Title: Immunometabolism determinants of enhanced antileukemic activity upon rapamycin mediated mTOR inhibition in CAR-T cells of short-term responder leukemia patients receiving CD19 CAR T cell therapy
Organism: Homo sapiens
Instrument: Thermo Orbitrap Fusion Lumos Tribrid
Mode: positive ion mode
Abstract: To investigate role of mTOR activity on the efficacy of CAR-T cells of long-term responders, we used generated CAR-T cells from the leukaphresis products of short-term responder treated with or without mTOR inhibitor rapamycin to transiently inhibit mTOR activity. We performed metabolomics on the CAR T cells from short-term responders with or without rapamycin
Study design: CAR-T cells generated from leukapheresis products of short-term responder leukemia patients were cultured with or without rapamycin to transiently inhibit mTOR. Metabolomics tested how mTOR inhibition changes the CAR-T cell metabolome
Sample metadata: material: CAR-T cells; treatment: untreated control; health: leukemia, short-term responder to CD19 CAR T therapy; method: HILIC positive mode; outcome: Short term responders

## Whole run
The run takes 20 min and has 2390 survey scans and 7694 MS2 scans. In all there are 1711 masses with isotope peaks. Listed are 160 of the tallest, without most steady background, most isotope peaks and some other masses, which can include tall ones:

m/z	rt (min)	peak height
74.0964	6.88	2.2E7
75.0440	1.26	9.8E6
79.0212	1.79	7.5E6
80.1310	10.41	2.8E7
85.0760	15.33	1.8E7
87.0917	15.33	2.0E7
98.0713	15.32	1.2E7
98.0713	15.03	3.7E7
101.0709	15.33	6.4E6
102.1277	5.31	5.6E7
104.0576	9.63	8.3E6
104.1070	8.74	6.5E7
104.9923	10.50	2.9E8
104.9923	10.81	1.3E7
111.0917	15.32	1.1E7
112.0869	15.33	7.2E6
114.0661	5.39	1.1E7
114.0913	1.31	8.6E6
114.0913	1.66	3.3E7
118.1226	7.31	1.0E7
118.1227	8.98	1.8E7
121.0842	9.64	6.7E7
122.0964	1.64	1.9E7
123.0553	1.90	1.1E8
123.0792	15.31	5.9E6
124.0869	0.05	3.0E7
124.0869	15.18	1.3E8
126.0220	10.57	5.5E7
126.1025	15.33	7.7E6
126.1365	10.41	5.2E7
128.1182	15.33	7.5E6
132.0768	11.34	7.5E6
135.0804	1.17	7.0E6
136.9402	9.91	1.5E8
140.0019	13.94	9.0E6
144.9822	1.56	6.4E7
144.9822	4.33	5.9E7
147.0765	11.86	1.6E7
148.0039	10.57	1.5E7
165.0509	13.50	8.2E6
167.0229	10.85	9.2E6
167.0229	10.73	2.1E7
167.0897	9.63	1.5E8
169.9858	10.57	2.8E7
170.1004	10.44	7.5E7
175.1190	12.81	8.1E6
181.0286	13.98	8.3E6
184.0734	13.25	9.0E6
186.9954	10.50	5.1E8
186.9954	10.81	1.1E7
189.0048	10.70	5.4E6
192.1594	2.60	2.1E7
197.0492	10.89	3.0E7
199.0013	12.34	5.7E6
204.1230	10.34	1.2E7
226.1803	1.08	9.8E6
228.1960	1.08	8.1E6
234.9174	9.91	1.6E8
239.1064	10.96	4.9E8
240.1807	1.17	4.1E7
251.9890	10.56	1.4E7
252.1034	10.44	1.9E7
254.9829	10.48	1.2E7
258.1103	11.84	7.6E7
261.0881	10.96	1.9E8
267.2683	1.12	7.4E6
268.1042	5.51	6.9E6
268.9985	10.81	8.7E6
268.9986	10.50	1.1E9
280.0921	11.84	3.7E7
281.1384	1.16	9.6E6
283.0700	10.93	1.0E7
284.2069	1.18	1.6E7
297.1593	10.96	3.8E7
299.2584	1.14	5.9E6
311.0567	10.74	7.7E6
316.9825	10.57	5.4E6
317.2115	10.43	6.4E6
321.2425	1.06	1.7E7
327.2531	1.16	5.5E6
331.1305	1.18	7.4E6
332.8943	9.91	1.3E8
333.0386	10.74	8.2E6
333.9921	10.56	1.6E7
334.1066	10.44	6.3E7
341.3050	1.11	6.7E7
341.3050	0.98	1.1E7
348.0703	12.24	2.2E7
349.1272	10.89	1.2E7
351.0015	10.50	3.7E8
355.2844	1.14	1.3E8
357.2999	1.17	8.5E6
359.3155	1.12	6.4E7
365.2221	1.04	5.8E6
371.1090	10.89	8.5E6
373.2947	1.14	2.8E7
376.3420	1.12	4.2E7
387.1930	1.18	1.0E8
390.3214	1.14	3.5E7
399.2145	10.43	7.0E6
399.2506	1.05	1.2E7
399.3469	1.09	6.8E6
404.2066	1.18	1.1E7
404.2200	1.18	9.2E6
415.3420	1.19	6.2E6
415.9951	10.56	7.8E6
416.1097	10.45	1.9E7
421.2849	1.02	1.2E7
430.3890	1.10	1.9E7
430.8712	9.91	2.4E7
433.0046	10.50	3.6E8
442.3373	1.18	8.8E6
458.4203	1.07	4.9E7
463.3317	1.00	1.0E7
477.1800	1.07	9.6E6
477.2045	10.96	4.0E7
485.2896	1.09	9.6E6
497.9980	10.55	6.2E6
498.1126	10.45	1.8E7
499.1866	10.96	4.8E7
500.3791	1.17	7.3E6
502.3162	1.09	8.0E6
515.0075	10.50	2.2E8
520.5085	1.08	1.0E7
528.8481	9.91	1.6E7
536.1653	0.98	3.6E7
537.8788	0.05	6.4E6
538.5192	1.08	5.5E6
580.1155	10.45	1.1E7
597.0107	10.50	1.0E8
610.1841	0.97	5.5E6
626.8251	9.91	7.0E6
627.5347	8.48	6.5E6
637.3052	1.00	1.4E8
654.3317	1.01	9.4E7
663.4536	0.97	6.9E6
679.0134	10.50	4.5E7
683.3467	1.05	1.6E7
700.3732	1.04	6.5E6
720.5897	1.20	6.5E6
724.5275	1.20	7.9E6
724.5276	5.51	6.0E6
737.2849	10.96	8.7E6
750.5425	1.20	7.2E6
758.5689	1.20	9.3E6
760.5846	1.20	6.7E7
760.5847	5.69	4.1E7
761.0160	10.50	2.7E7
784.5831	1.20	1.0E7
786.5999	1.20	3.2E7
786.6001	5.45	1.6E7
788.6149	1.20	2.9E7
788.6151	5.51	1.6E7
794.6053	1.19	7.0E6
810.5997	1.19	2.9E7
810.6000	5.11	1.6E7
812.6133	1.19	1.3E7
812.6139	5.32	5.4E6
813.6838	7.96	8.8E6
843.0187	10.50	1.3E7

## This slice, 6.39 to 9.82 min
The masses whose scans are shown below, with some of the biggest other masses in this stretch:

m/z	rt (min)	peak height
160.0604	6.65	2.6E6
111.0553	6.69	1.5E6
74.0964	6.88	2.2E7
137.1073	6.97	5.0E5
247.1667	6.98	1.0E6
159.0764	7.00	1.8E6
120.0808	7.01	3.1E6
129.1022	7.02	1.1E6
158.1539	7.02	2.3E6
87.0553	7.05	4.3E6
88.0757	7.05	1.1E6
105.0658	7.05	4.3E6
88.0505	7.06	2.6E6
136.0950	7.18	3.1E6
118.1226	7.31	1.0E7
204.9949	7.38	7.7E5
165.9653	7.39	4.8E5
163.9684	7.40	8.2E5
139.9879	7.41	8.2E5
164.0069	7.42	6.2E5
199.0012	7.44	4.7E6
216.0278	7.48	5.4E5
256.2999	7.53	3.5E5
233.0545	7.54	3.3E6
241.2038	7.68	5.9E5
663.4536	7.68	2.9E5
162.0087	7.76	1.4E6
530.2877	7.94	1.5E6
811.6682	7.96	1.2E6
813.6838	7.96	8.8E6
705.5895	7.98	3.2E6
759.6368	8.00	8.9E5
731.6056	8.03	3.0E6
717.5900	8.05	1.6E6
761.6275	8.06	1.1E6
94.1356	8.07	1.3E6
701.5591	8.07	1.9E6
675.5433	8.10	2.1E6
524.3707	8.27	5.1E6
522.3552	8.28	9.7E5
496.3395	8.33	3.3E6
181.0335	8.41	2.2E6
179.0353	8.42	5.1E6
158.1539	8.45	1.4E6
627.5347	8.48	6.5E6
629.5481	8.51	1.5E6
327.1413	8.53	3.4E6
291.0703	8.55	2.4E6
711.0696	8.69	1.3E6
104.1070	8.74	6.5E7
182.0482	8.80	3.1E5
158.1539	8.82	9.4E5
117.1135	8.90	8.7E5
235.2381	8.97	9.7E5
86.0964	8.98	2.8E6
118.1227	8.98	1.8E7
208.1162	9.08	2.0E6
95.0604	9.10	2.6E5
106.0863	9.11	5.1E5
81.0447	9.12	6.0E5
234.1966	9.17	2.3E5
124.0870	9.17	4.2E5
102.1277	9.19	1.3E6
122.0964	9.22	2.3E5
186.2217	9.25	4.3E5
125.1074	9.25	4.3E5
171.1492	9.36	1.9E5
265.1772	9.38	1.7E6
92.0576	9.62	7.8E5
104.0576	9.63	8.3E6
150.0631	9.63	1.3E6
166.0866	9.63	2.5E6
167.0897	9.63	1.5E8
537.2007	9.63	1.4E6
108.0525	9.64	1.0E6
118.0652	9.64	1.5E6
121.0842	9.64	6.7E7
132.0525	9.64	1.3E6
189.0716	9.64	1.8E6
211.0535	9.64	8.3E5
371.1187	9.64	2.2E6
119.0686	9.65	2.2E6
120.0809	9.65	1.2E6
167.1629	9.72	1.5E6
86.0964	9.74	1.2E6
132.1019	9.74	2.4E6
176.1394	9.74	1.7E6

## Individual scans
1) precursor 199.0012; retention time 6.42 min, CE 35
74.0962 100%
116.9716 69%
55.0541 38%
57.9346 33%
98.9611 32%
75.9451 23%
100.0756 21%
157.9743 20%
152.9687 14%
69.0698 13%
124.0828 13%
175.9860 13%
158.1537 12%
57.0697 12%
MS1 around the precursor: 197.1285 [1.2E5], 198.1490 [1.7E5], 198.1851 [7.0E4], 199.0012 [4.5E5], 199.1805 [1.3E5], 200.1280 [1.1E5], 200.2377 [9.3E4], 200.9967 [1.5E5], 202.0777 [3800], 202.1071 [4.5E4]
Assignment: Probably not a sample metabolite as such: nickel adduct ion, NiC6H9N2O2+. Confidence 0.73.

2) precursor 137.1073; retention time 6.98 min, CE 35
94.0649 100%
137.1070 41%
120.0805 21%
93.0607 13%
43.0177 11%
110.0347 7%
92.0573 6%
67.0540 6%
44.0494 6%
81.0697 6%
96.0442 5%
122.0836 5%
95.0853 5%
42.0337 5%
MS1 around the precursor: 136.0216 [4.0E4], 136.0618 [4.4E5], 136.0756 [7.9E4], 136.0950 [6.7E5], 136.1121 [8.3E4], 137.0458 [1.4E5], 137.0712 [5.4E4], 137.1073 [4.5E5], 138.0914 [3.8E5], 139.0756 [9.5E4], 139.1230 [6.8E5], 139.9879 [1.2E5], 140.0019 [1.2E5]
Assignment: C8H13N2+; most likely C8H12N2 as [M+H]+. No structure assigned. Confidence 0.78.
Peak assignments: 137.1070 = C8H13N2+ precursor; 120.0805 = C8H10N+ loss of NH3; 95.0853 = C7H11+ loss of CH2N2; 94.0649 = C6H8N+ loss of C2H5N; 81.0697 = C6H9+ loss of C2H4N2; 67.0540 = C5H7+ loss of C3H6N2; 44.0494 = C2H6N+ loss of C6H7N; 42.0337 = C2H4N+ loss of C6H9N

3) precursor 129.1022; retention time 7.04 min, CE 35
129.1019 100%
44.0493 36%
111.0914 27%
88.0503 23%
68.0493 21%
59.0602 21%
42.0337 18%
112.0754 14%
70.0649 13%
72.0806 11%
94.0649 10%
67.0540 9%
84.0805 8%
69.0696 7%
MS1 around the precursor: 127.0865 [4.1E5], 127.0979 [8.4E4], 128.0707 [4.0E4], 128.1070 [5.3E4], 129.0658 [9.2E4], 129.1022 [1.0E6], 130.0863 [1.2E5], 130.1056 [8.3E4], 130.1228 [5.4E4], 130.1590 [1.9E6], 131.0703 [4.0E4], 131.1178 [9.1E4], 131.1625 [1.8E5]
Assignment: C6H13N2O+; most likely C6H12N2O as [M+H]+. No structure assigned. Confidence 0.85.
Peak assignments: 129.1019 = C6H13N2O+ precursor; 112.0754 = C6H10NO+ loss of NH3; 111.0914 = C6H11N2+ loss of H2O; 94.0649 = C6H8N+ loss of H2O + NH3; 84.0805 = C5H10N+ loss of CH3NO; 72.0806 = C4H10N+ loss of C2H3NO; 70.0649 = C4H8N+ loss of C2H5NO; 69.0696 = C5H9+ loss of CH4N2O; 68.0493 = C4H6N+ loss of C2H7NO; 67.0540 = C5H7+ loss of CH6N2O; 59.0602 = C2H7N2+ loss of C4H6O; 44.0493 = C2H6N+ loss of C4H7NO; 42.0337 = C2H4N+ loss of C4H9NO

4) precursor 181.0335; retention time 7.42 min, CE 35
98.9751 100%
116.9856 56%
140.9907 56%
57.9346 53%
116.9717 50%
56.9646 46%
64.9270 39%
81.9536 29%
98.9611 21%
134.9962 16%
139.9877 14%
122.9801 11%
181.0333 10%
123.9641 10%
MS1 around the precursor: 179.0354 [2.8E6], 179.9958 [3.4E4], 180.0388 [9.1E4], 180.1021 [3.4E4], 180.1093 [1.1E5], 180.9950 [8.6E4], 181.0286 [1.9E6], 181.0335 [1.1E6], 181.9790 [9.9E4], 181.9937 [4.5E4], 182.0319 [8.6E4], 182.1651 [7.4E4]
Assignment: Likely inorganic or metal-containing ion. Confidence 0.80. The spectrum may be mixed.

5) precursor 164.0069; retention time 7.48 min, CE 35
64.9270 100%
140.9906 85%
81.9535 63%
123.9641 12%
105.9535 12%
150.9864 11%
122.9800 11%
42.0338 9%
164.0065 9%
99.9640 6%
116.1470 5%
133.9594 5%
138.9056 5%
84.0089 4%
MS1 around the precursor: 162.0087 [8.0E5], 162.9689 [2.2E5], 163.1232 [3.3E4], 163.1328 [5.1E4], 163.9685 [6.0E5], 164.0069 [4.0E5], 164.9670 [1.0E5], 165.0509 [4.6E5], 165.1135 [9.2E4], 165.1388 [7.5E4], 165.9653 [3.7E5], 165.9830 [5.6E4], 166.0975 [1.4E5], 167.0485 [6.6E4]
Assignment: Likely inorganic or metal-containing ion. Confidence 0.80. The spectrum may be mixed.

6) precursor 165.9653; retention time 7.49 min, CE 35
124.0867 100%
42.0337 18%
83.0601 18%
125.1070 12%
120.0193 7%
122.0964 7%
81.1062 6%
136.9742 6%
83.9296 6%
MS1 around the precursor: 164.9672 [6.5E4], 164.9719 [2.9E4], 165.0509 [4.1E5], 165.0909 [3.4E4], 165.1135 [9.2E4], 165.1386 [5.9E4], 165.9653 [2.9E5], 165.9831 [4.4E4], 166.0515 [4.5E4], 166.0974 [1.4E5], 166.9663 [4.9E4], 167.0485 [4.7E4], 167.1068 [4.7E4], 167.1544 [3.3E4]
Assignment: No confident match or formula.

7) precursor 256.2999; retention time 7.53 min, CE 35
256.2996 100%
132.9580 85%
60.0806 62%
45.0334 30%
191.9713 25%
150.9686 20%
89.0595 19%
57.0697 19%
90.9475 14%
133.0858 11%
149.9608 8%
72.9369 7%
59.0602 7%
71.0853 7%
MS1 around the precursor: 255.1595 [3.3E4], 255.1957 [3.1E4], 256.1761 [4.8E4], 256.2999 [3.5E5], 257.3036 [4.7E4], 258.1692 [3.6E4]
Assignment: The ion is C17H38N+. Much of the strong signal is not assigned to this ion.

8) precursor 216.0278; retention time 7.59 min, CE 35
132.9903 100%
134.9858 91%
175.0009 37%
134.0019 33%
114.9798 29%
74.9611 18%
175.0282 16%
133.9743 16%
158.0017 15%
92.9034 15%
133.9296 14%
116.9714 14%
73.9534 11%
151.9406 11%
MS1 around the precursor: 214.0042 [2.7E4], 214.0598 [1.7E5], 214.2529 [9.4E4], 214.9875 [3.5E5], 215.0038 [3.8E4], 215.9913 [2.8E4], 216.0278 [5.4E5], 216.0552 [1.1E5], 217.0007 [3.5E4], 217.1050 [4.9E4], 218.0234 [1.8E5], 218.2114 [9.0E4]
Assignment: Likely inorganic or metal-containing ion. Confidence 0.80.

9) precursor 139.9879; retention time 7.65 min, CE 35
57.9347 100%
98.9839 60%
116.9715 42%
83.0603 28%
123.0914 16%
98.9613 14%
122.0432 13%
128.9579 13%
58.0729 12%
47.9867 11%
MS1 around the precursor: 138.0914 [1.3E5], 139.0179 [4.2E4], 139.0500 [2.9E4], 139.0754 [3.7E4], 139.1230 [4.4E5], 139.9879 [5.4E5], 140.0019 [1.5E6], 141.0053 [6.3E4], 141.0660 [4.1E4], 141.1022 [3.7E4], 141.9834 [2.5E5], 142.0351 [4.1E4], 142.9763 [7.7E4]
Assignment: Likely inorganic or metal-containing ion. This scan alone may not settle the call. Confidence 0.78. The spectrum may be mixed.

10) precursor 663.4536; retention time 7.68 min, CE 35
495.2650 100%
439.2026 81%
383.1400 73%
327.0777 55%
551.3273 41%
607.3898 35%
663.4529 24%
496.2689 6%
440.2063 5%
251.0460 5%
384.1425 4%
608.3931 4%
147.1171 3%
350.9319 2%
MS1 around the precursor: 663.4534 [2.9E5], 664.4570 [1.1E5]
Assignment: [M+H]+ of C42H63O4P; probably Tris(2,4-di-tert-butylphenyl)phosphate, CC(C)(C)c1ccc(OP(=O)(Oc2ccc(C(C)(C)C)cc2C(C)(C)C)Oc2ccc(C(C)(C)C)cc2C(C)(C)C)c(C(C)(C)C)c1 or a near isomer. Confidence 0.79.
Ranked candidates for C42H63O4P [M+H]+: Tris(2,4-di-tert-butylphenyl)phosphate, CC(C)(C)c1ccc(OP(=O)(Oc2ccc(C(C)(C)C)cc2C(C)(C)C)Oc2ccc(C(C)(C)C)cc2C(C)(C)C)c(C(C)(C)C)c1, p=0.30; tris(3,5-ditert-butylphenyl) phosphate, CC(C)(C)c1cc(OP(=O)(Oc2cc(C(C)(C)C)cc(C(C)(C)C)c2)Oc2cc(C(C)(C)C)cc(C(C)(C)C)c2)cc(C(C)(C)C)c1, p=0.05; tris[2-(2,4,4-trimethylpentan-2-yl)phenyl] phosphate, CC(C)(C)CC(C)(C)c1ccccc1OP(=O)(Oc1ccccc1C(C)(C)CC(C)(C)C)Oc1ccccc1C(C)(C)CC(C)(C)C, p=0.05; something else, p=0.60
Peak assignments: 663.4529 = C42H64O4P+ precursor; 607.3898 = C38H56O4P+ loss of C4H8; 551.3273 = C34H48O4P+; 495.2650 = C30H40O4P+; 439.2026 = C26H32O4P+; 383.1400 = C22H24O4P+; 327.0777 = C18H16O4P+; 251.0460 = C12H12O4P+

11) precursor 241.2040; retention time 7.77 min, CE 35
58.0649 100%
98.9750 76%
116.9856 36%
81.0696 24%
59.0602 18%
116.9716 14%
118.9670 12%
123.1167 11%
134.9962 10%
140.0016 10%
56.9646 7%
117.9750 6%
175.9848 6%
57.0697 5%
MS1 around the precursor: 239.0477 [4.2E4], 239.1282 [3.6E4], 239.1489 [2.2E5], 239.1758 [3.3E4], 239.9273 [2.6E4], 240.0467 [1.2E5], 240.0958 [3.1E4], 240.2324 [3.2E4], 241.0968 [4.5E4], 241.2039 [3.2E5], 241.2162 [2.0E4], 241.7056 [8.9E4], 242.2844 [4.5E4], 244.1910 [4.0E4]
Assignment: Fragments with one fitting formula: 59.0602 C2H7N2+, 58.0649 C3H8N+.

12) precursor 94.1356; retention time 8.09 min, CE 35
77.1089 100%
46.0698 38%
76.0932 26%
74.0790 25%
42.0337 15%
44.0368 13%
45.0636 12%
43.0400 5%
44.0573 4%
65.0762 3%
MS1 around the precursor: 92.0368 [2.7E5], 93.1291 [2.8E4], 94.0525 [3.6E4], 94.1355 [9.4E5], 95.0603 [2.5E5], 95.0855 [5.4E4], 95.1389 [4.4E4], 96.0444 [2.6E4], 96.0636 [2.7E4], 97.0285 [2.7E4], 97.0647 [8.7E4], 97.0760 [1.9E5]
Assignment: Neutral losses: NH3 to 77.1089.

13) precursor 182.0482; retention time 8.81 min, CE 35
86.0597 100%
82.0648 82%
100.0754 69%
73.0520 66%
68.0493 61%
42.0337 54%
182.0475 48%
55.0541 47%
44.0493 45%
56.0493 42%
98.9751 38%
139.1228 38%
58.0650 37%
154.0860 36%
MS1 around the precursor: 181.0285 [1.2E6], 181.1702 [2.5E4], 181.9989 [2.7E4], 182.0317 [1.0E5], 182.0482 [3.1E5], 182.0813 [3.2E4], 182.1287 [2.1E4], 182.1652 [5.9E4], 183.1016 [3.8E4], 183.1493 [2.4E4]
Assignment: Tentatively 2-(2-oxopropylamino)ethanesulfonic acid, CC(=O)CNCCS(=O)(=O)O (C5H11NO4S, [M+H]+). Confidence 0.69. Likely class: Organic sulfonic acids and derivatives.
Ranked candidates for C5H11NO4S [M+H]+: 2-(2-oxopropylamino)ethanesulfonic acid, CC(=O)CNCCS(=O)(=O)O, p=0.69; something else, p=0.31
Peak assignments: 182.0475 = C5H12NO4S+ precursor; 100.0754 = C5H10NO+ loss of H2O3S; 98.9751 = H3O4S+ loss of C5H9N; 86.0597 = C4H8NO+ loss of CH4O3S; 82.0648 = C5H8N+; 68.0493 = C4H6N+; 58.0650 = C3H8N+; 56.0493 = C3H6N+; 55.0541 = C4H7+; 44.0493 = C2H6N+; 42.0337 = C2H4N+

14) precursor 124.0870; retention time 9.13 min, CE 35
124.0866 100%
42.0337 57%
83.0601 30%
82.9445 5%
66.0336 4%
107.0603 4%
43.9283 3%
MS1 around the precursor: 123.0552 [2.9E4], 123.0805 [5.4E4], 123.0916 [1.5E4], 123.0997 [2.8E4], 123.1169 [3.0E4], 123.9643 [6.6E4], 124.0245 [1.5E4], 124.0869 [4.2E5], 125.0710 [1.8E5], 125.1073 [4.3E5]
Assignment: The ion is C6H10N3+. Confidence 0.98.
Peak assignments: 124.0866 = C6H10N3+ precursor; 107.0603 = C6H7N2+ loss of NH3; 83.0601 = C4H7N2+ loss of C2H3N; 66.0336 = C4H4N+ loss of C2H6N2; 42.0337 = C2H4N+ loss of C4H6N2

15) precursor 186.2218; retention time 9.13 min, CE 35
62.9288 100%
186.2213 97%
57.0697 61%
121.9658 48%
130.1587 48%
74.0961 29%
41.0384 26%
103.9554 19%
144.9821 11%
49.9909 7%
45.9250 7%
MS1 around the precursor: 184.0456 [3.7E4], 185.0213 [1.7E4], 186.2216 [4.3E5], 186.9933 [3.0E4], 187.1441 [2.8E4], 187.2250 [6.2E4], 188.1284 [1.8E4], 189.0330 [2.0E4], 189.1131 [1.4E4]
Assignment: The ion is C12H28N+.

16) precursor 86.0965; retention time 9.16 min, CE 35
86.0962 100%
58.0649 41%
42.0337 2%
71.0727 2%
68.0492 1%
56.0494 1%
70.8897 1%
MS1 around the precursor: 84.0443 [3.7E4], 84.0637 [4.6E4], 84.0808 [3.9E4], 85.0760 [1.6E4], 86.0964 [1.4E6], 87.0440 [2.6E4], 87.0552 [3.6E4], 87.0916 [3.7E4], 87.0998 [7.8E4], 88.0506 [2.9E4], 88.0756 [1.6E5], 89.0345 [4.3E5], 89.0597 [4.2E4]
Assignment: The ion is C5H12N+. Confidence 1.00.
Peak assignments: 86.0962 = C5H12N+ precursor; 58.0649 = C3H8N+ loss of C2H4; 42.0337 = C2H4N+ loss of C3H8

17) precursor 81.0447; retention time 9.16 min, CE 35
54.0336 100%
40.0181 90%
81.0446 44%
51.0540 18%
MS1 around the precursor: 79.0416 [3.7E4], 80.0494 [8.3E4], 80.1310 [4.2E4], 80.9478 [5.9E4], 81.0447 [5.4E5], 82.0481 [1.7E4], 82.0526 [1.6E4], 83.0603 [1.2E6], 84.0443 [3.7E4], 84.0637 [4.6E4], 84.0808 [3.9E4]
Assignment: The ion is C4H5N2+. Confidence 0.97.
Peak assignments: 81.0446 = C4H5N2+ precursor; 54.0336 = C3H4N+ loss of HCN; 40.0181 = C2H2N+ loss of C2H3N

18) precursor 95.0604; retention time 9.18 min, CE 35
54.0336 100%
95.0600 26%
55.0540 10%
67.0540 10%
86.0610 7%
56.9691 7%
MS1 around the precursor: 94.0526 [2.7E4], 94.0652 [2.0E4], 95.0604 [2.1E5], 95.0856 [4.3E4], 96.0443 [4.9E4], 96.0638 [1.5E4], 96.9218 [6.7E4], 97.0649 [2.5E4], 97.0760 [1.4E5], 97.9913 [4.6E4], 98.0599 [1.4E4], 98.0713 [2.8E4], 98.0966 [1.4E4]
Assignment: The ion is C5H7N2+. Confidence 1.00.
Peak assignments: 95.0600 = C5H7N2+ precursor; 55.0540 = C4H7+ loss of CN2; 54.0336 = C3H4N+ loss of C2H3N

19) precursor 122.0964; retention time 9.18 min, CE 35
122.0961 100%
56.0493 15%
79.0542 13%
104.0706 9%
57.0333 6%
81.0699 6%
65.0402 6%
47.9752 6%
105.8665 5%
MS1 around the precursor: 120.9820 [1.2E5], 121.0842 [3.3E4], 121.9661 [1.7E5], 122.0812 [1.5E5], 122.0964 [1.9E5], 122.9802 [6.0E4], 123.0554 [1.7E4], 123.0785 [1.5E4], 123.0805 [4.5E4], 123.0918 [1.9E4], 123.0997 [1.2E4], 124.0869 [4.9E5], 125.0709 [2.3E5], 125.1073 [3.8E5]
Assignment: The ion is C8H12N+. Confidence 1.00.
Peak assignments: 122.0961 = C8H12N+ precursor; 81.0699 = C6H9+ loss of C2H3N; 79.0542 = C6H7+ loss of C2H5N; 56.0493 = C3H6N+ loss of C5H6

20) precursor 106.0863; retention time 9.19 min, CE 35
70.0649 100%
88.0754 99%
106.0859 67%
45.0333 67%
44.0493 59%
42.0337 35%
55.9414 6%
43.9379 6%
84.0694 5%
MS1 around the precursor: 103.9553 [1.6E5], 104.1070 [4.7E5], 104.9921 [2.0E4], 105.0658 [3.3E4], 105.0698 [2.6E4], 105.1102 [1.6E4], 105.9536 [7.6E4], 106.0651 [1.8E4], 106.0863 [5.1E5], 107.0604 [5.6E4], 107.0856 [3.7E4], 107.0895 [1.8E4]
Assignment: Diethanolamine, C4H11NO2, [M+H]+, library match (level 2). SMILES OCCNCCO.
Peak assignments: 106.0859 = C4H12NO2+ precursor; 88.0754 = C4H10NO+ loss of H2O; 70.0649 = C4H8N+ loss of 2 H2O; 45.0333 = C2H5O+ loss of C2H7NO; 44.0493 = C2H6N+ loss of C2H6O2; 42.0337 = C2H4N+

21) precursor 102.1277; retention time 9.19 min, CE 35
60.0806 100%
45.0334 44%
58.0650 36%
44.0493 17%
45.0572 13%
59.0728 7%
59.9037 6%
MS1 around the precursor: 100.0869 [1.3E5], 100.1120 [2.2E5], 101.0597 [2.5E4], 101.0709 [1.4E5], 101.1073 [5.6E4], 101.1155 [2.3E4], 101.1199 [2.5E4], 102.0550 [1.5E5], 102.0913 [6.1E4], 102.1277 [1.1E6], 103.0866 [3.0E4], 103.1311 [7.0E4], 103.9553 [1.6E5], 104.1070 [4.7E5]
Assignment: The ion is C6H16N+. Confidence 1.00. Likely class: Organonitrogen compounds.
Peak assignments: 60.0806 = C3H10N+ loss of C3H6; 58.0650 = C3H8N+ loss of C3H8; 44.0493 = C2H6N+ loss of C4H10

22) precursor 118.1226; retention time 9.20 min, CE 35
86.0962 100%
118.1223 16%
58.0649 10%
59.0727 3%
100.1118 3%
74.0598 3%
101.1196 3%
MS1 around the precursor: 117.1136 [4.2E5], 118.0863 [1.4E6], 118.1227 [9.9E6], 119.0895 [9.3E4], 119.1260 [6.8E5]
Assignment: The ion is C6H16NO+. Confidence 1.00.
Peak assignments: 118.1223 = C6H16NO+ precursor; 86.0962 = C5H12N+ loss of CH4O; 58.0649 = C3H8N+ loss of C3H8O

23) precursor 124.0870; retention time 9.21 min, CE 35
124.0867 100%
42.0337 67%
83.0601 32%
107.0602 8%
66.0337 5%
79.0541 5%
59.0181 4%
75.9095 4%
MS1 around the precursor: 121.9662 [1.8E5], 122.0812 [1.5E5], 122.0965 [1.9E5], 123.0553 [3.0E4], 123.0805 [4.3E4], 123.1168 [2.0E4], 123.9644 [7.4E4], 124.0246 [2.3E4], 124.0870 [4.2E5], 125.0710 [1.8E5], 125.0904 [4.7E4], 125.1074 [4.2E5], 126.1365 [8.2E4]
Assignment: The ion is C6H10N3+. Confidence 1.00.
Peak assignments: 124.0867 = C6H10N3+ precursor; 107.0602 = C6H7N2+ loss of NH3; 83.0601 = C4H7N2+ loss of C2H3N; 66.0337 = C4H4N+ loss of C2H6N2; 42.0337 = C2H4N+ loss of C4H6N2

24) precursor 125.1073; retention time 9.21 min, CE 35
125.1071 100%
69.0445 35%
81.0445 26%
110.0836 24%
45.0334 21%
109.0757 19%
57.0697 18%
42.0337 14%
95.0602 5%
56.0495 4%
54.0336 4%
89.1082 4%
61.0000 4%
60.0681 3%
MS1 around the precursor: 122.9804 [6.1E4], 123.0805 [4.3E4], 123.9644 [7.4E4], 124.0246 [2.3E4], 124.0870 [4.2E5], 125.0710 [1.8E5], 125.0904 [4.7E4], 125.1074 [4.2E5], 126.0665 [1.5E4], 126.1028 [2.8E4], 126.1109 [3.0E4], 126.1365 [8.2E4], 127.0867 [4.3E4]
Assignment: The ion is C7H13N2+. Confidence 1.00.
Peak assignments: 125.1071 = C7H13N2+ precursor; 109.0757 = C6H9N2+ loss of CH4; 95.0602 = C5H7N2+ loss of C2H6; 81.0445 = C4H5N2+ loss of C3H8; 69.0445 = C3H5N2+ loss of C4H8; 57.0697 = C4H9+ loss of C3H4N2; 56.0495 = C3H6N+ loss of C4H7N; 54.0336 = C3H4N+ loss of C4H9N; 42.0337 = C2H4N+ loss of C5H9N

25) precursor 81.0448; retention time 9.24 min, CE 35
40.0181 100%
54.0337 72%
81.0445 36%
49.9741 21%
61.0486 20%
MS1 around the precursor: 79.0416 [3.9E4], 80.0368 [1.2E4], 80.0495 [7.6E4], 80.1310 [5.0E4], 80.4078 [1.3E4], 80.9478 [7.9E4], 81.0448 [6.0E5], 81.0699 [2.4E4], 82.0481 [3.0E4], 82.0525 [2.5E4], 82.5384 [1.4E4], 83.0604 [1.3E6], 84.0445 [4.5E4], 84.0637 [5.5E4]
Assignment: The ion is C4H5N2+. Confidence 1.00.
Peak assignments: 81.0445 = C4H5N2+ precursor; 54.0337 = C3H4N+ loss of HCN; 40.0181 = C2H2N+ loss of C2H3N

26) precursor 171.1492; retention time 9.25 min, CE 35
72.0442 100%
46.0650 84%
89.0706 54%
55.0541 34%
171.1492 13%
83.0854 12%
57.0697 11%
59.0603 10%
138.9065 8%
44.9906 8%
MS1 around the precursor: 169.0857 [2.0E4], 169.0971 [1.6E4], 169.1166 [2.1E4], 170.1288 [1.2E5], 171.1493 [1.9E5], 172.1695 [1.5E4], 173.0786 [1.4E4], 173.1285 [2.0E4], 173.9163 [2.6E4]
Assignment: [M+H]+ of C9H18N2O: 3-Cyclohexyl-1,1-dimethylurea, CN(C)C(=O)NC1CCCCC1, or an isomer much like it. Confidence 0.96. Likely class: Organic carbonic acids and derivatives.
Ranked candidates for C9H18N2O [M+H]+: 3-Cyclohexyl-1,1-dimethylurea, CN(C)C(=O)NC1CCCCC1, p=0.46; something else, p=0.54
Peak assignments: 171.1492 = C9H19N2O+ precursor; 89.0706 = C3H9N2O+ loss of C6H10; 83.0854 = C6H11+ loss of C3H8N2O; 72.0442 = C3H6NO+ loss of C6H13N; 59.0603 = C2H7N2+; 57.0697 = C4H9+; 55.0541 = C4H7+; 46.0650 = C2H8N+

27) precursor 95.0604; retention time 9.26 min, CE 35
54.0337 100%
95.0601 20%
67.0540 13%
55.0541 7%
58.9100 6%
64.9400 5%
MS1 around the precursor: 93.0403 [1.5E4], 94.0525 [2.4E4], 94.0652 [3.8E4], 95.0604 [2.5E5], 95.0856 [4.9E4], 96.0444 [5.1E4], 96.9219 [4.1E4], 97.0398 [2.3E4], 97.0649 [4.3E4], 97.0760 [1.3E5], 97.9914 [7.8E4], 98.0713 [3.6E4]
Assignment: The ion is C5H7N2+. Confidence 1.00.
Peak assignments: 95.0601 = C5H7N2+ precursor; 55.0541 = C4H7+ loss of CN2; 54.0337 = C3H4N+ loss of C2H3N

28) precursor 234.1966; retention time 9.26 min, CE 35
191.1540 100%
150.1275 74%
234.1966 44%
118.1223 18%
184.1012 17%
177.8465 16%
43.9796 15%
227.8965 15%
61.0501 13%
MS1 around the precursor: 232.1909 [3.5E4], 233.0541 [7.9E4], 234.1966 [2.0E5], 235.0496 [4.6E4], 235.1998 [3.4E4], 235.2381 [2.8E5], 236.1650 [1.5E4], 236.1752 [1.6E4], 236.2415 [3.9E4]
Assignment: Ion formula probably C14H24N3+. This scan alone may not settle the call. Confidence 0.88.
Peak assignments: 234.1966 = C14H24N3+ precursor; 191.1540 = C12H19N2+ loss of C2H5N; 150.1275 = C10H16N+ loss of C4H8N2

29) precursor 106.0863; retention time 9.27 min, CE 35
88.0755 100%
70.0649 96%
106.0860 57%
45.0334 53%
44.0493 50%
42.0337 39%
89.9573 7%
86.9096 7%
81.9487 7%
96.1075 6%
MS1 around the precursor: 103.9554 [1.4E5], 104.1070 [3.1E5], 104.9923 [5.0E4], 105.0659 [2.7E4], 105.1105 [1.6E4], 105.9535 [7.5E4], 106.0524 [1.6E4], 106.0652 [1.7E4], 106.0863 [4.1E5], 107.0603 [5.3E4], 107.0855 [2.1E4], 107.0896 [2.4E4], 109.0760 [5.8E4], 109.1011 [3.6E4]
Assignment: Level 2: Diethanolamine | C4H11NO2 | [M+H]+ | OCCNCCO.
Peak assignments: 106.0860 = C4H12NO2+ precursor; 88.0755 = C4H10NO+ loss of H2O; 70.0649 = C4H8N+ loss of 2 H2O; 45.0334 = C2H5O+ loss of C2H7NO; 44.0493 = C2H6N+ loss of C2H6O2; 42.0337 = C2H4N+

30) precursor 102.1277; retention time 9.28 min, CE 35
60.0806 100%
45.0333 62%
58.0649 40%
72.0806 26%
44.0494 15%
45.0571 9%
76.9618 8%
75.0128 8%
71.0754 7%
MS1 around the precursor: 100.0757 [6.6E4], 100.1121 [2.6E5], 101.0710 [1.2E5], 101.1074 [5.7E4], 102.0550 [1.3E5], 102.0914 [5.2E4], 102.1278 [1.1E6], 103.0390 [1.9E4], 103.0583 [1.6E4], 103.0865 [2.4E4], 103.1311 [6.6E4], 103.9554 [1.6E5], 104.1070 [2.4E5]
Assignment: The ion is C6H16N+. Confidence 1.00.
Peak assignments: 72.0806 = C4H10N+ loss of C2H6; 60.0806 = C3H10N+ loss of C3H6; 58.0649 = C3H8N+ loss of C3H8; 44.0494 = C2H6N+ loss of C4H10

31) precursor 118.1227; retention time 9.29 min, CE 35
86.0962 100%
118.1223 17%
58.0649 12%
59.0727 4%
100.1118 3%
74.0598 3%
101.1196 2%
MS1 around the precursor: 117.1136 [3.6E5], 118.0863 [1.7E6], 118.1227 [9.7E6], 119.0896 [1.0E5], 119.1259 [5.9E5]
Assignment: The ion is C6H16NO+. Confidence 1.00.
Peak assignments: 118.1223 = C6H16NO+ precursor; 86.0962 = C5H12N+ loss of CH4O; 58.0649 = C3H8N+ loss of C3H8O

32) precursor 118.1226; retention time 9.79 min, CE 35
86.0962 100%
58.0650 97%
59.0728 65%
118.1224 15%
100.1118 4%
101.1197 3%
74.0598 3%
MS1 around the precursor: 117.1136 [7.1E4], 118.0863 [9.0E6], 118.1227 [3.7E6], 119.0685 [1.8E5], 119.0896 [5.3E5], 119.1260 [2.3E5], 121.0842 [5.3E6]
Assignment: The ion is C6H16NO+. Confidence 1.00.
Ranked candidates for C6H15NO [M+H]+: N,N-diethylethanamine oxide, CC[N+]([O-])(CC)CC, p=0.10; something else, p=0.90
Peak assignments: 118.1224 = C6H16NO+ precursor; 86.0962 = C5H12N+ loss of CH4O; 58.0650 = C3H8N+ loss of C3H8O

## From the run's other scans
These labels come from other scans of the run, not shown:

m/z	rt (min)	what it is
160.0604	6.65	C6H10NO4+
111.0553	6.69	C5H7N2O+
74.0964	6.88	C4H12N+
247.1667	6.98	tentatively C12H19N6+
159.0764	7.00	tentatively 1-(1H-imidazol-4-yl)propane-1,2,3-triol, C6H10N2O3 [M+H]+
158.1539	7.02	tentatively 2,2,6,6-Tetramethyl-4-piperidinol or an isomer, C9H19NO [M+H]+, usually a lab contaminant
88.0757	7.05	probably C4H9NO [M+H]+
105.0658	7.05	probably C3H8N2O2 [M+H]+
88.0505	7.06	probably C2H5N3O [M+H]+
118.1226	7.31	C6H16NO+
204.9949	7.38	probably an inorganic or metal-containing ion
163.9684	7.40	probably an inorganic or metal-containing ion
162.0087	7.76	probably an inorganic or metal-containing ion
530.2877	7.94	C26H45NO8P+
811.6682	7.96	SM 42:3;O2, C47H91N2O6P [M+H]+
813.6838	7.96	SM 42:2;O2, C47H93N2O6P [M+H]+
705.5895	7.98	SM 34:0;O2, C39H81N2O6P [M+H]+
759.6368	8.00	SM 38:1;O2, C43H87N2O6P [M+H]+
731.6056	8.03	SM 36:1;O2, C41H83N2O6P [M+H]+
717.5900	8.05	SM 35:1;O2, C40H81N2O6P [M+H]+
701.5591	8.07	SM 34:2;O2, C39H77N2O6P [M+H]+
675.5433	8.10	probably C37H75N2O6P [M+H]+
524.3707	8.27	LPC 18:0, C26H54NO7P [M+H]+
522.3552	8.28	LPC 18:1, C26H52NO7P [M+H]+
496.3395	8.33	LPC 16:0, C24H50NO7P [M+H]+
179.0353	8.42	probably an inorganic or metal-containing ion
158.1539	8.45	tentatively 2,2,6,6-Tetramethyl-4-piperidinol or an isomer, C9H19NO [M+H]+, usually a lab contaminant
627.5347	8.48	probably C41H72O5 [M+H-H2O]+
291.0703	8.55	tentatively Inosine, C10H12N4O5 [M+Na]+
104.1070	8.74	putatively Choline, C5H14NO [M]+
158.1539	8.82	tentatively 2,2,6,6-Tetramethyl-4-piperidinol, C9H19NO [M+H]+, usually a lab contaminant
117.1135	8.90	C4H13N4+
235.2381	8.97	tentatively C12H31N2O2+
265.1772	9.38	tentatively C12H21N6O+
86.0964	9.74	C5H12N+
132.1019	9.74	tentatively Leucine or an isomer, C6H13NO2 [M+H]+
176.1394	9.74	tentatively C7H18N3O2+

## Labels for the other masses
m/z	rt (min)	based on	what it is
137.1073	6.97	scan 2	probably C8H12N2 [M+H]+
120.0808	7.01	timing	probably [M+H-NH3]+ of the molecule that gives 137.1073 (C8H12N2)
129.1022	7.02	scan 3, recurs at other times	probably C6H12N2O [M+H]+ (perhaps background, or a peak's tail)
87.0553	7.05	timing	probably [M+H-H2O]+ of the molecule that gives 105.0658 (C3H8N2O2)
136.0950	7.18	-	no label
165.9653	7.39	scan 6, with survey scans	probably an isotope peak of 163.9684
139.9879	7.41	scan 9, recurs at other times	probably an inorganic or metal-containing ion (perhaps background, or a peak's tail)
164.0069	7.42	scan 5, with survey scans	probably an isotope peak of 162.0087
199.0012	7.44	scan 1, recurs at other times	probably a nickel adduct ion (perhaps background, or a peak's tail)
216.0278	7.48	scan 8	probably an inorganic or metal-containing ion
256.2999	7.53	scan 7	probably C17H38N+ (the spectrum may be mixed)
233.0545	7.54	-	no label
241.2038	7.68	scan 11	no label
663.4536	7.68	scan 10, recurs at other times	likely Tris(2,4-di-tert-butylphenyl)phosphate or an isomer, C42H63O4P [M+H]+, usually a lab contaminant (perhaps background, or a peak's tail)
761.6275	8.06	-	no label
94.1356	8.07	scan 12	no label
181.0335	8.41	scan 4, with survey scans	probably an isotope peak of 179.0353
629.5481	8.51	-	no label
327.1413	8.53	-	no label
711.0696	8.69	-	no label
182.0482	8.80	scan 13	tentatively 2-(2-oxopropylamino)ethanesulfonic acid, C5H11NO4S [M+H]+
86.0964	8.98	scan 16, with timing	C5H12N+, probably an in-source fragment of the molecule that gives 118.1227 (C6H16NO+)
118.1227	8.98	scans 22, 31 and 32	C6H16NO+
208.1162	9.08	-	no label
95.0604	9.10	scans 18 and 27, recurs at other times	C5H7N2+ (perhaps background, or a peak's tail)
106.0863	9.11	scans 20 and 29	putatively Diethanolamine, C4H11NO2 [M+H]+, usually a lab contaminant
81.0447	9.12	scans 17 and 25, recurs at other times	C4H5N2+ (perhaps background, or a peak's tail)
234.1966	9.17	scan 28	tentatively C14H24N3+
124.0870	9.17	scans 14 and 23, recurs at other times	C6H10N3+ (perhaps background, or a peak's tail)
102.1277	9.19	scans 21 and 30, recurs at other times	C6H16N+ (perhaps background, or a peak's tail)
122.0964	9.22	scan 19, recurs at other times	C8H12N+ (perhaps background, or a peak's tail)
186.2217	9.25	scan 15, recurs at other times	probably C12H28N+ (perhaps background, or a peak's tail)
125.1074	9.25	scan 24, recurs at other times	C7H13N2+ (perhaps background, or a peak's tail)
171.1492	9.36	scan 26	3-Cyclohexyl-1,1-dimethylurea or an isomer, C9H18N2O [M+H]+
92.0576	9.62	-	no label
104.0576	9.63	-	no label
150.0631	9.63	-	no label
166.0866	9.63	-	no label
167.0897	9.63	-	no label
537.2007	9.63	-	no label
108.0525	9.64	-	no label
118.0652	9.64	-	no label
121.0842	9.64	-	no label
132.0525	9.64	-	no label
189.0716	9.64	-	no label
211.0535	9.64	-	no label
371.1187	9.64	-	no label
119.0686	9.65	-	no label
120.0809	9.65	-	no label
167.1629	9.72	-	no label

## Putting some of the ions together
- At 6.97 min, 2 masses probably come from one molecule, C8H12N2: 137.1073 [M+H]+ and 120.0808 [M+H-NH3]+.
- At 7.05 min, 2 masses probably come from one molecule, C3H8N2O2: 105.0658 [M+H]+ and 87.0553 [M+H-H2O]+.